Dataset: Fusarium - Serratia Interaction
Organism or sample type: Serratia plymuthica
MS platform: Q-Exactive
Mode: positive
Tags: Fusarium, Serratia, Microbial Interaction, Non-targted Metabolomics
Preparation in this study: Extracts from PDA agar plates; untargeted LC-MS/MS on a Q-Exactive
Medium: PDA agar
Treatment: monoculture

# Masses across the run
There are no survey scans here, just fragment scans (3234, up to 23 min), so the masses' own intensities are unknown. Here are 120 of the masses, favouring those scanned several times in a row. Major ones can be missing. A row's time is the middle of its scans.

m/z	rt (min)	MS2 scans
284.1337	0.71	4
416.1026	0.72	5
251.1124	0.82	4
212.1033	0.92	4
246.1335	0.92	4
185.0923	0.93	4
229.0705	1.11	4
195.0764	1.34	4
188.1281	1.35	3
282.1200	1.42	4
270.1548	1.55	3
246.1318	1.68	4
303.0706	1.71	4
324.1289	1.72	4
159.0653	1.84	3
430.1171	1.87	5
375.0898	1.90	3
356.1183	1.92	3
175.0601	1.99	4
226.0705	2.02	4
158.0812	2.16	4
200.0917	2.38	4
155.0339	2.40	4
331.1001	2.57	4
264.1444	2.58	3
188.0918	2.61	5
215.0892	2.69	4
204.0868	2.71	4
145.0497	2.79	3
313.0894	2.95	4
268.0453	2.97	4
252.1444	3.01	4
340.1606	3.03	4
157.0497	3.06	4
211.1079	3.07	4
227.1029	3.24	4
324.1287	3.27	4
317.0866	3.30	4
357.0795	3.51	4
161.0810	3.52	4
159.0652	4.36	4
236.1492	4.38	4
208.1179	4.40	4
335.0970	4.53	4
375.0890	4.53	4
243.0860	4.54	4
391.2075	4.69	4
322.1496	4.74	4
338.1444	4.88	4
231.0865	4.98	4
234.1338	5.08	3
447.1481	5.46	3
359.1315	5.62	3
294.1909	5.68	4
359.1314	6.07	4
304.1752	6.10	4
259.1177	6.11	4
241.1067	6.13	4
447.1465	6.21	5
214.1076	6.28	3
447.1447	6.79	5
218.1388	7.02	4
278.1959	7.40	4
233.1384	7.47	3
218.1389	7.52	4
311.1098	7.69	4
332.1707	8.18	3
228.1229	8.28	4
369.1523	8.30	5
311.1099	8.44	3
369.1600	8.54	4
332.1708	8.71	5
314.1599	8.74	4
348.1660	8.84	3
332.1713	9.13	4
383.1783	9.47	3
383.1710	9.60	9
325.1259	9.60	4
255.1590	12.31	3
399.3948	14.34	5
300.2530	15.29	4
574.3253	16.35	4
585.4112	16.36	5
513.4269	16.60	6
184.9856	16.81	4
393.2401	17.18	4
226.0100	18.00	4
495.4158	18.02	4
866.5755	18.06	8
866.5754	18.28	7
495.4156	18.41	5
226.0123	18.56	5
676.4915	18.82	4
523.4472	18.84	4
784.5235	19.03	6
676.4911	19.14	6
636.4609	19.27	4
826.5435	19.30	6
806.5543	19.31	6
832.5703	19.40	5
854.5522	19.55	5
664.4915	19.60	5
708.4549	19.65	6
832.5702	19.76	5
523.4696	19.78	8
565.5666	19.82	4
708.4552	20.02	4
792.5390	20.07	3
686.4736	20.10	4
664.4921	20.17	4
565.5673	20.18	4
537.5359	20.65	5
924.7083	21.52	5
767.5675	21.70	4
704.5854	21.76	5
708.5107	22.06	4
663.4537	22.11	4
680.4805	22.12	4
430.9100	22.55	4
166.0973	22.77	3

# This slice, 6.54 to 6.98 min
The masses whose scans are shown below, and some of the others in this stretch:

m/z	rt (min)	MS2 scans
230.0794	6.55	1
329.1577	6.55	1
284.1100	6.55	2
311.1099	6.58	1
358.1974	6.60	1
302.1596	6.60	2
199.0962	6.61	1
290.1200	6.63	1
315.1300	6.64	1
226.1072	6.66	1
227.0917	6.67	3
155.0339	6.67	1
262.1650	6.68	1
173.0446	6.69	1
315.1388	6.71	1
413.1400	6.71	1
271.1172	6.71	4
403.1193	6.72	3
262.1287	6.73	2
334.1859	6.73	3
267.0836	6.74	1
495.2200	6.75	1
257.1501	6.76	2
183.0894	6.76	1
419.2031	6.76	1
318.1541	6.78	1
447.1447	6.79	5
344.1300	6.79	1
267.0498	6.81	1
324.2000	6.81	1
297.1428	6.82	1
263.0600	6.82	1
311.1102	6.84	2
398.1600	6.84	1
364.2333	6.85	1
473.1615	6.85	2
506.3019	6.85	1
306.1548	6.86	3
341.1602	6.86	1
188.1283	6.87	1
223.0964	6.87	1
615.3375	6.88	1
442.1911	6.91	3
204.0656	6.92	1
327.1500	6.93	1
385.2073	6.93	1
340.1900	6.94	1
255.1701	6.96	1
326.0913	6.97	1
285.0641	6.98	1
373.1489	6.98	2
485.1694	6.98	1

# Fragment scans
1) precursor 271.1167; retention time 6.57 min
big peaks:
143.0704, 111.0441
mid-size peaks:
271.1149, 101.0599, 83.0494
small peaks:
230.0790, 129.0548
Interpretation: Tentative composition C13H19O6+.
Fragment ions:
- 83.0494: C5H7O+
- 101.0599: C5H9O2+
- 111.0441: C6H7O2+
- 129.0548: C6H9O3+
- 143.0704: C7H11O3+
- 271.1149: C13H19O6+ (precursor)

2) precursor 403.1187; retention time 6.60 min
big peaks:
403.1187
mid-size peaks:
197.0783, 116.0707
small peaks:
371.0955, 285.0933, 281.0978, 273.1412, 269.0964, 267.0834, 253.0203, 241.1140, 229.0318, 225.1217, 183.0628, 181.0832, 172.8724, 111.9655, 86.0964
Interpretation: Fragments with one fitting formula: 116.0707 C5H10NO2+, 86.0964 C5H12N+.

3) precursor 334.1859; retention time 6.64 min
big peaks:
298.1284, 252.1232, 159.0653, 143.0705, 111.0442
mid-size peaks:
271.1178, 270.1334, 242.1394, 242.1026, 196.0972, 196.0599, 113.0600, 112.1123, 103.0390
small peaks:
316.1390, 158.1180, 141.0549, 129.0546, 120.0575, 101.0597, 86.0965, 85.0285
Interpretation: The ion is C15H28NO7+. A better scan would help confirm this.
Fragment ions:
- 85.0285: C4H5O2+
- 101.0597: C5H9O2+
- 103.0390: C4H7O3+
- 111.0442: C6H7O2+
- 113.0600: C6H9O2+
- 129.0546: C6H9O3+
- 141.0549: C7H9O3+
- 143.0705: C7H11O3+
- 158.1180: C8H16NO2+
- 159.0653: C7H11O4+
- 242.1394: C12H20NO4+ (C3H8O3 lost)
- 252.1232: C13H18NO4+
- 270.1334: C13H20NO5+
- 271.1178: C13H19O6+

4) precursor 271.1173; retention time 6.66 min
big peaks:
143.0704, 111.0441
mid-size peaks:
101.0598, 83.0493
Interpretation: Tentative composition C13H19O6+.
Fragment ions:
- 83.0493: C5H7O+
- 101.0598: C5H9O2+
- 111.0441: C6H7O2+
- 143.0704: C7H11O3+

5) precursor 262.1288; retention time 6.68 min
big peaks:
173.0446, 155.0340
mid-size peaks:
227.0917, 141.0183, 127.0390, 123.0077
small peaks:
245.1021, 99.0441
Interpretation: C11H20NO6+; most likely C11H16O6 as [M+NH4]+. No structure assigned.
Fragment ions:
- 99.0441: C5H7O2+
- 127.0390: C6H7O3+
- 141.0183: C6H5O4+
- 173.0446: C7H9O5+ (C4H11NO lost)
- 227.0917: C11H15O5+ (H2O + NH3 lost)
- 245.1021: C11H17O6+ (NH3 lost)

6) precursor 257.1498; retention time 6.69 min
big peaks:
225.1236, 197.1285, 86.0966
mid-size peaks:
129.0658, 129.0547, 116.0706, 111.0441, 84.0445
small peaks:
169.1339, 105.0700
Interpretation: C12H21N2O4+; most likely C12H20N2O4 as [M+H]+. No structure assigned. Class: Carboxylic acids and derivatives.
Fragment ions:
- 84.0445: C4H6NO+
- 86.0966: C5H12N+
- 105.0700: C8H9+
- 111.0441: C6H7O2+
- 116.0706: C5H10NO2+
- 129.0547: C6H9O3+
- 129.0658: C5H9N2O2+
- 169.1339: C9H17N2O+ (C3H4O3 lost)
- 197.1285: C10H17N2O2+ (C2H4O2 lost)
- 225.1236: C11H17N2O3+ (CH4O lost)

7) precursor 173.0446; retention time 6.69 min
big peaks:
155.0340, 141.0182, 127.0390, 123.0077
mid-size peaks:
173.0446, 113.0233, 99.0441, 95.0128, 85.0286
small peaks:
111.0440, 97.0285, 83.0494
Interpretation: The ion is C7H9O5+.
Fragment ions:
- 83.0494: C5H7O+ (C2H2O4 lost)
- 85.0286: C4H5O2+ (C3H4O3 lost)
- 95.0128: C5H3O2+ (C2H6O3 lost)
- 97.0285: C5H5O2+ (C2H4O3 lost)
- 99.0441: C5H7O2+ (C2H2O3 lost)
- 111.0440: C6H7O2+ (CH2O3 lost)
- 113.0233: C5H5O3+ (C2H4O2 lost)
- 127.0390: C6H7O3+ (CH2O2 lost)
- 141.0182: C6H5O4+ (CH4O lost)
- 155.0340: C7H7O4+ (H2O lost)
- 173.0446: C7H9O5+ (precursor)

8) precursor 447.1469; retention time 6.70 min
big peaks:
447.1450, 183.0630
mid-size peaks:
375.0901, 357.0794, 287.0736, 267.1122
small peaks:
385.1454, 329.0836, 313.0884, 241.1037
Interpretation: Not annotated.

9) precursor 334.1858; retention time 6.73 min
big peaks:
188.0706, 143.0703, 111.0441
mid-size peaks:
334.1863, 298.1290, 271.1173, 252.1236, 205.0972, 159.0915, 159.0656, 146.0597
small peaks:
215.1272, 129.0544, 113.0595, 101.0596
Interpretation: Fragments with one fitting formula: 159.0915 C10H11N2+, 111.0441 C6H7O2+.

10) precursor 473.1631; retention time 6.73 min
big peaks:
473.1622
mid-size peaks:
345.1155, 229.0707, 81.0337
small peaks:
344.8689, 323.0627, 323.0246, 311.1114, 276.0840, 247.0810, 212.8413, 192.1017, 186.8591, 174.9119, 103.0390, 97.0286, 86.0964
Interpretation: Fragments with one fitting formula: 103.0390 C4H7O3+, 97.0286 C5H5O2+, 86.0964 C5H12N+, 81.0337 C5H5O+.

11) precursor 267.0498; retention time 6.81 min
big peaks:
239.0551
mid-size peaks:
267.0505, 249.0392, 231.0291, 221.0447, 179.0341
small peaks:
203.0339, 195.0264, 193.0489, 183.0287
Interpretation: C12H11O7+; most likely C12H10O7 as [M+H]+. No structure assigned.
Fragment ions:
- 179.0341: C9H7O4+ (C3H4O3 lost)
- 183.0287: C8H7O5+ (C4H4O2 lost)
- 193.0489: C10H9O4+ (C2H2O3 lost)
- 203.0339: C11H7O4+ (CH2O2 + H2O lost)
- 221.0447: C11H9O5+ (CH2O2 lost)
- 231.0291: C12H7O5+ (2 H2O lost)
- 239.0551: C11H11O6+ (CO lost)
- 249.0392: C12H9O6+ (H2O lost)
- 267.0505: C12H11O7+ (precursor)
Possible structures for C12H10O7 [M+H]+ (probability):
- Echinochrome A, CCc1c(O)c(O)c2c(c1O)C(=O)C(O)=C(O)C2=O: 48%
- not listed: 52%

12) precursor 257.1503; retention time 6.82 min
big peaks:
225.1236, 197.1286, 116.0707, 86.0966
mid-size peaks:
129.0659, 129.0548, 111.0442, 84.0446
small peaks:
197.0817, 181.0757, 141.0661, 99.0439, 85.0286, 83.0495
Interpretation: C12H21N2O4+; most likely C12H20N2O4 as [M+H]+. No structure assigned. Class: Carboxylic acids and derivatives.
Fragment ions:
- 83.0495: C5H7O+
- 84.0446: C4H6NO+
- 85.0286: C4H5O2+
- 86.0966: C5H12N+
- 99.0439: C5H7O2+
- 111.0442: C6H7O2+
- 116.0707: C5H10NO2+
- 129.0548: C6H9O3+
- 129.0659: C5H9N2O2+
- 141.0661: C6H9N2O2+
- 197.0817: C10H13O4+ (C2H8N2 lost)
- 197.1286: C10H17N2O2+ (C2H4O2 lost)
- 225.1236: C11H17N2O3+ (CH4O lost)

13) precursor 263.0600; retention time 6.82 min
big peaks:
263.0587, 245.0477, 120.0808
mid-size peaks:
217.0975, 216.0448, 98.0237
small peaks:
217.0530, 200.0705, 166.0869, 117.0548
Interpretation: C13H12ClN2O2+; most likely C13H11ClN2O2 as [M+H]+. No structure assigned. A better scan would help confirm this.
Fragment ions:
- 98.0237: C4H4NO2+
- 120.0808: C8H10N+
- 200.0705: C12H10NO2+ (CH2ClN lost)
- 216.0448: C12H9ClN2+•
- 217.0530: C12H10ClN2+ (CH2O2 lost)
- 245.0477: C13H10ClN2O+ (H2O lost)
- 263.0587: C13H12ClN2O2+ (precursor)
Possible structures for C13H11ClN2O2 [M+H]+ (probability):
- OCC(O)c1nccc2c1[nH]c1c(Cl)cccc12 (in silico): 13%
- not listed: 87%

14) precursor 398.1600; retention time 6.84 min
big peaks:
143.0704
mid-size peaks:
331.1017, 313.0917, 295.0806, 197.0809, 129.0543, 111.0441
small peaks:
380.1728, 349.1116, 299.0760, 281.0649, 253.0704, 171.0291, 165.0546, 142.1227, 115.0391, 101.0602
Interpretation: Tentative composition C22H24NO6+.
Fragment ions:
- 101.0602: C5H9O2+
- 111.0441: C6H7O2+
- 115.0391: C5H7O3+
- 129.0543: C6H9O3+
- 142.1227: C8H16NO+
- 143.0704: C7H11O3+
- 165.0546: C9H9O3+
- 171.0291: C7H7O5+
- 197.0809: C10H13O4+
- 253.0704: C12H13O6+

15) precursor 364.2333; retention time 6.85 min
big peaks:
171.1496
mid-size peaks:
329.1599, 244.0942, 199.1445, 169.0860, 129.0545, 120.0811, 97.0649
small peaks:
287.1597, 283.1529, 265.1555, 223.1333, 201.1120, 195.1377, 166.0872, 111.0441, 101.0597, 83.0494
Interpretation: Fragments with one fitting formula: 171.1496 C9H19N2O+, 166.0872 C9H12NO2+, 120.0811 C8H10N+, 97.0649 C6H9O+.

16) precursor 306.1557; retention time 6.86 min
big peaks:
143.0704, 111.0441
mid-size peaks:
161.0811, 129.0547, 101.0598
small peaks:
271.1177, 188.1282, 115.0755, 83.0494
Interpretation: C13H24NO7+; most likely C13H20O7 as [M+NH4]+. No structure assigned.
Fragment ions:
- 83.0494: C5H7O+
- 101.0598: C5H9O2+
- 111.0441: C6H7O2+
- 115.0755: C6H11O2+
- 129.0547: C6H9O3+
- 143.0704: C7H11O3+
- 161.0811: C7H13O4+
- 188.1282: C9H18NO3+
- 271.1177: C13H19O6+ (H2O + NH3 lost)

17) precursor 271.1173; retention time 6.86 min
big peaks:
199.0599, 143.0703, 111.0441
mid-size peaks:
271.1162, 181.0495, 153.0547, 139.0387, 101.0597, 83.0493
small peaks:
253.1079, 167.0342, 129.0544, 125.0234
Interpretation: Tentative composition C13H19O6+.
Fragment ions:
- 83.0493: C5H7O+
- 101.0597: C5H9O2+
- 111.0441: C6H7O2+
- 125.0234: C6H5O3+
- 129.0544: C6H9O3+
- 139.0387: C7H7O3+
- 143.0703: C7H11O3+
- 153.0547: C8H9O3+
- 167.0342: C8H7O4+
- 181.0495: C9H9O4+ (C4H10O2 lost)
- 199.0599: C9H11O5+ (C4H8O lost)
- 253.1079: C13H17O5+ (H2O lost)
- 271.1162: C13H19O6+ (precursor)

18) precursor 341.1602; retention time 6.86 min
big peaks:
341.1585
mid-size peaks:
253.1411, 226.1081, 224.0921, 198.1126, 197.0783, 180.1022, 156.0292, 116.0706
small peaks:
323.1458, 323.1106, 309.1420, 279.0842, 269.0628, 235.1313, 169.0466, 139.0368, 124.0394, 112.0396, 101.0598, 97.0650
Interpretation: Fragments with one fitting formula: 124.0394 C6H6NO2+, 116.0706 C5H10NO2+, 112.0396 C5H6NO2+, 101.0598 C5H9O2+, 97.0650 C6H9O+.

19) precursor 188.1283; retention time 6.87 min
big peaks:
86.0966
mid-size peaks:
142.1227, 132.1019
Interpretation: C9H18NO3+; most likely C9H17NO3 as [M+H]+. No structure assigned. Class: Carboxylic acids and derivatives.
Fragment ions:
- 86.0966: C5H12N+
- 132.1019: C6H14NO2+ (C3H4O lost)
- 142.1227: C8H16NO+ (CH2O2 lost)
Possible structures for C9H17NO3 [M+H]+ (probability):
- 4-methyl-2-(propanoylamino)pentanoic acid, CCC(=O)NC(CC(C)C)C(=O)O: 22%
- not listed: 78%

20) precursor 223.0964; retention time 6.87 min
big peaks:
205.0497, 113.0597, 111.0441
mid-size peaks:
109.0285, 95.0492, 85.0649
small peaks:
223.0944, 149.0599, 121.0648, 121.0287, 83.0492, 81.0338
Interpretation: The ion is C12H15O4+.
Fragment ions:
- 81.0338: C5H5O+
- 83.0492: C5H7O+
- 85.0649: C5H9O+
- 95.0492: C6H7O+
- 109.0285: C6H5O2+
- 111.0441: C6H7O2+
- 113.0597: C6H9O2+
- 121.0287: C7H5O2+
- 121.0648: C8H9O+
- 149.0599: C9H9O2+ (C3H6O2 lost)
- 223.0944: C12H15O4+ (precursor)

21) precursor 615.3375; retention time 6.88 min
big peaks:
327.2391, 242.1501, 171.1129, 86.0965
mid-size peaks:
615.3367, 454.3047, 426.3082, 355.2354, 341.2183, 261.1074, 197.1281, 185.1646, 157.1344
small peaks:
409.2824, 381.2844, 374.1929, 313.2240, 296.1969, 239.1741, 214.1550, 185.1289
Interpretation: Fragments with one fitting formula: 157.1344 C8H17N2O+, 86.0965 C5H12N+.

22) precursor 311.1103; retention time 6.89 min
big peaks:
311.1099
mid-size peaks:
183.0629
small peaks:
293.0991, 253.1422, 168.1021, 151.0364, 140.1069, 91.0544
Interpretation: C13H20NaO7+; most likely C13H20O7 as [M+Na]+. No structure assigned.
Fragment ions:
- 91.0544: C7H7+
- 151.0364: C6H8NaO3+
- 183.0629: C7H12NaO4+
- 293.0991: C13H18NaO6+ (H2O lost)
- 311.1099: C13H20NaO7+ (precursor)
Possible structures for C13H20O7 [M+Na]+ (probability):
- O=C(O)CCCCCC(=O)OC(=O)CCCCC(=O)O (in silico): 10%
- not listed: 90%

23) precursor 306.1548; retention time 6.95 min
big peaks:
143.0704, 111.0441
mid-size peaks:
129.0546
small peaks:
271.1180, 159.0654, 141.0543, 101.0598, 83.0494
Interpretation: The ion is C13H24NO7+.
Fragment ions:
- 83.0494: C5H7O+
- 101.0598: C5H9O2+
- 111.0441: C6H7O2+
- 129.0546: C6H9O3+
- 141.0543: C7H9O3+
- 143.0704: C7H11O3+
- 159.0654: C7H11O4+
- 271.1180: C13H19O6+ (H2O + NH3 lost)

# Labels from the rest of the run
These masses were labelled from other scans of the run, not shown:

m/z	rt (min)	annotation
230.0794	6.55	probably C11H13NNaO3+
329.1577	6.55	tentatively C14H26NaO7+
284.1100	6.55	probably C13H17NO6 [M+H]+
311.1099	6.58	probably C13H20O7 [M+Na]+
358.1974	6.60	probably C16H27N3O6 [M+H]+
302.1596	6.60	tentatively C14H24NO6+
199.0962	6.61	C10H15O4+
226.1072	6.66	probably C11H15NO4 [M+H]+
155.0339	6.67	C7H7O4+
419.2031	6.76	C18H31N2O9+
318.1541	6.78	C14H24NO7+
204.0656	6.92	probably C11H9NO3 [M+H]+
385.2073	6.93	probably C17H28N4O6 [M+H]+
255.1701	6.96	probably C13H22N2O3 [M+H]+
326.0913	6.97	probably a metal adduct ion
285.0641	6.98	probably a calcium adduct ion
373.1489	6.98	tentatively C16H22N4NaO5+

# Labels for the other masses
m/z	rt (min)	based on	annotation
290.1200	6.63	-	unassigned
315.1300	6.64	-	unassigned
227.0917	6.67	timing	probably [M+H-H2O]+ of the molecule that gives 262.1287 (C11H16O6)
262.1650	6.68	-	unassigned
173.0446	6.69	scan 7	C7H9O5+
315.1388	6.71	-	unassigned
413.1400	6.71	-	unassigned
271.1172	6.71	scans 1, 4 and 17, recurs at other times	tentatively C13H19O6+ (perhaps background, or a peak's tail)
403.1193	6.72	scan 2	unassigned
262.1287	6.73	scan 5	probably C11H16O6 [M+NH4]+
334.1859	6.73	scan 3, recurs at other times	probably C15H28NO7+ (perhaps background, or a peak's tail)
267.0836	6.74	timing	probably [M+Na]+ of the molecule that gives 262.1287 (C11H16O6)
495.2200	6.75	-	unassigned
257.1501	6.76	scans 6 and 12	probably C12H20N2O4 [M+H]+
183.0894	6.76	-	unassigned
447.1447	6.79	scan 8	unassigned
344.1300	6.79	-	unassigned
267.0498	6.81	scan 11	probably C12H10O7 [M+H]+
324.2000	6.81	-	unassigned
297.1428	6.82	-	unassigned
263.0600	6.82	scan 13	probably C13H11ClN2O2 [M+H]+
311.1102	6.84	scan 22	probably C13H20O7 [M+Na]+
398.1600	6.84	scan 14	tentatively C22H24NO6+
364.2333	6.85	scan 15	unassigned
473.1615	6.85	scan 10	unassigned
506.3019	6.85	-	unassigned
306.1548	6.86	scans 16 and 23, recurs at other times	probably C13H20O7 [M+NH4]+ (perhaps background, or a peak's tail)
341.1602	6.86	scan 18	unassigned
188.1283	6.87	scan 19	probably C9H17NO3 [M+H]+
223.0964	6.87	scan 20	C12H15O4+
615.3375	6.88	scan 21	unassigned
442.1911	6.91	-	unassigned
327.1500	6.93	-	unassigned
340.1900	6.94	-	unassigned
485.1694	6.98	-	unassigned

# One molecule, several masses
- At 6.73 min, 3 masses probably come from one molecule, C11H16O6: 262.1287 [M+NH4]+, 267.0836 [M+Na]+ and 227.0917 [M+H-H2O]+.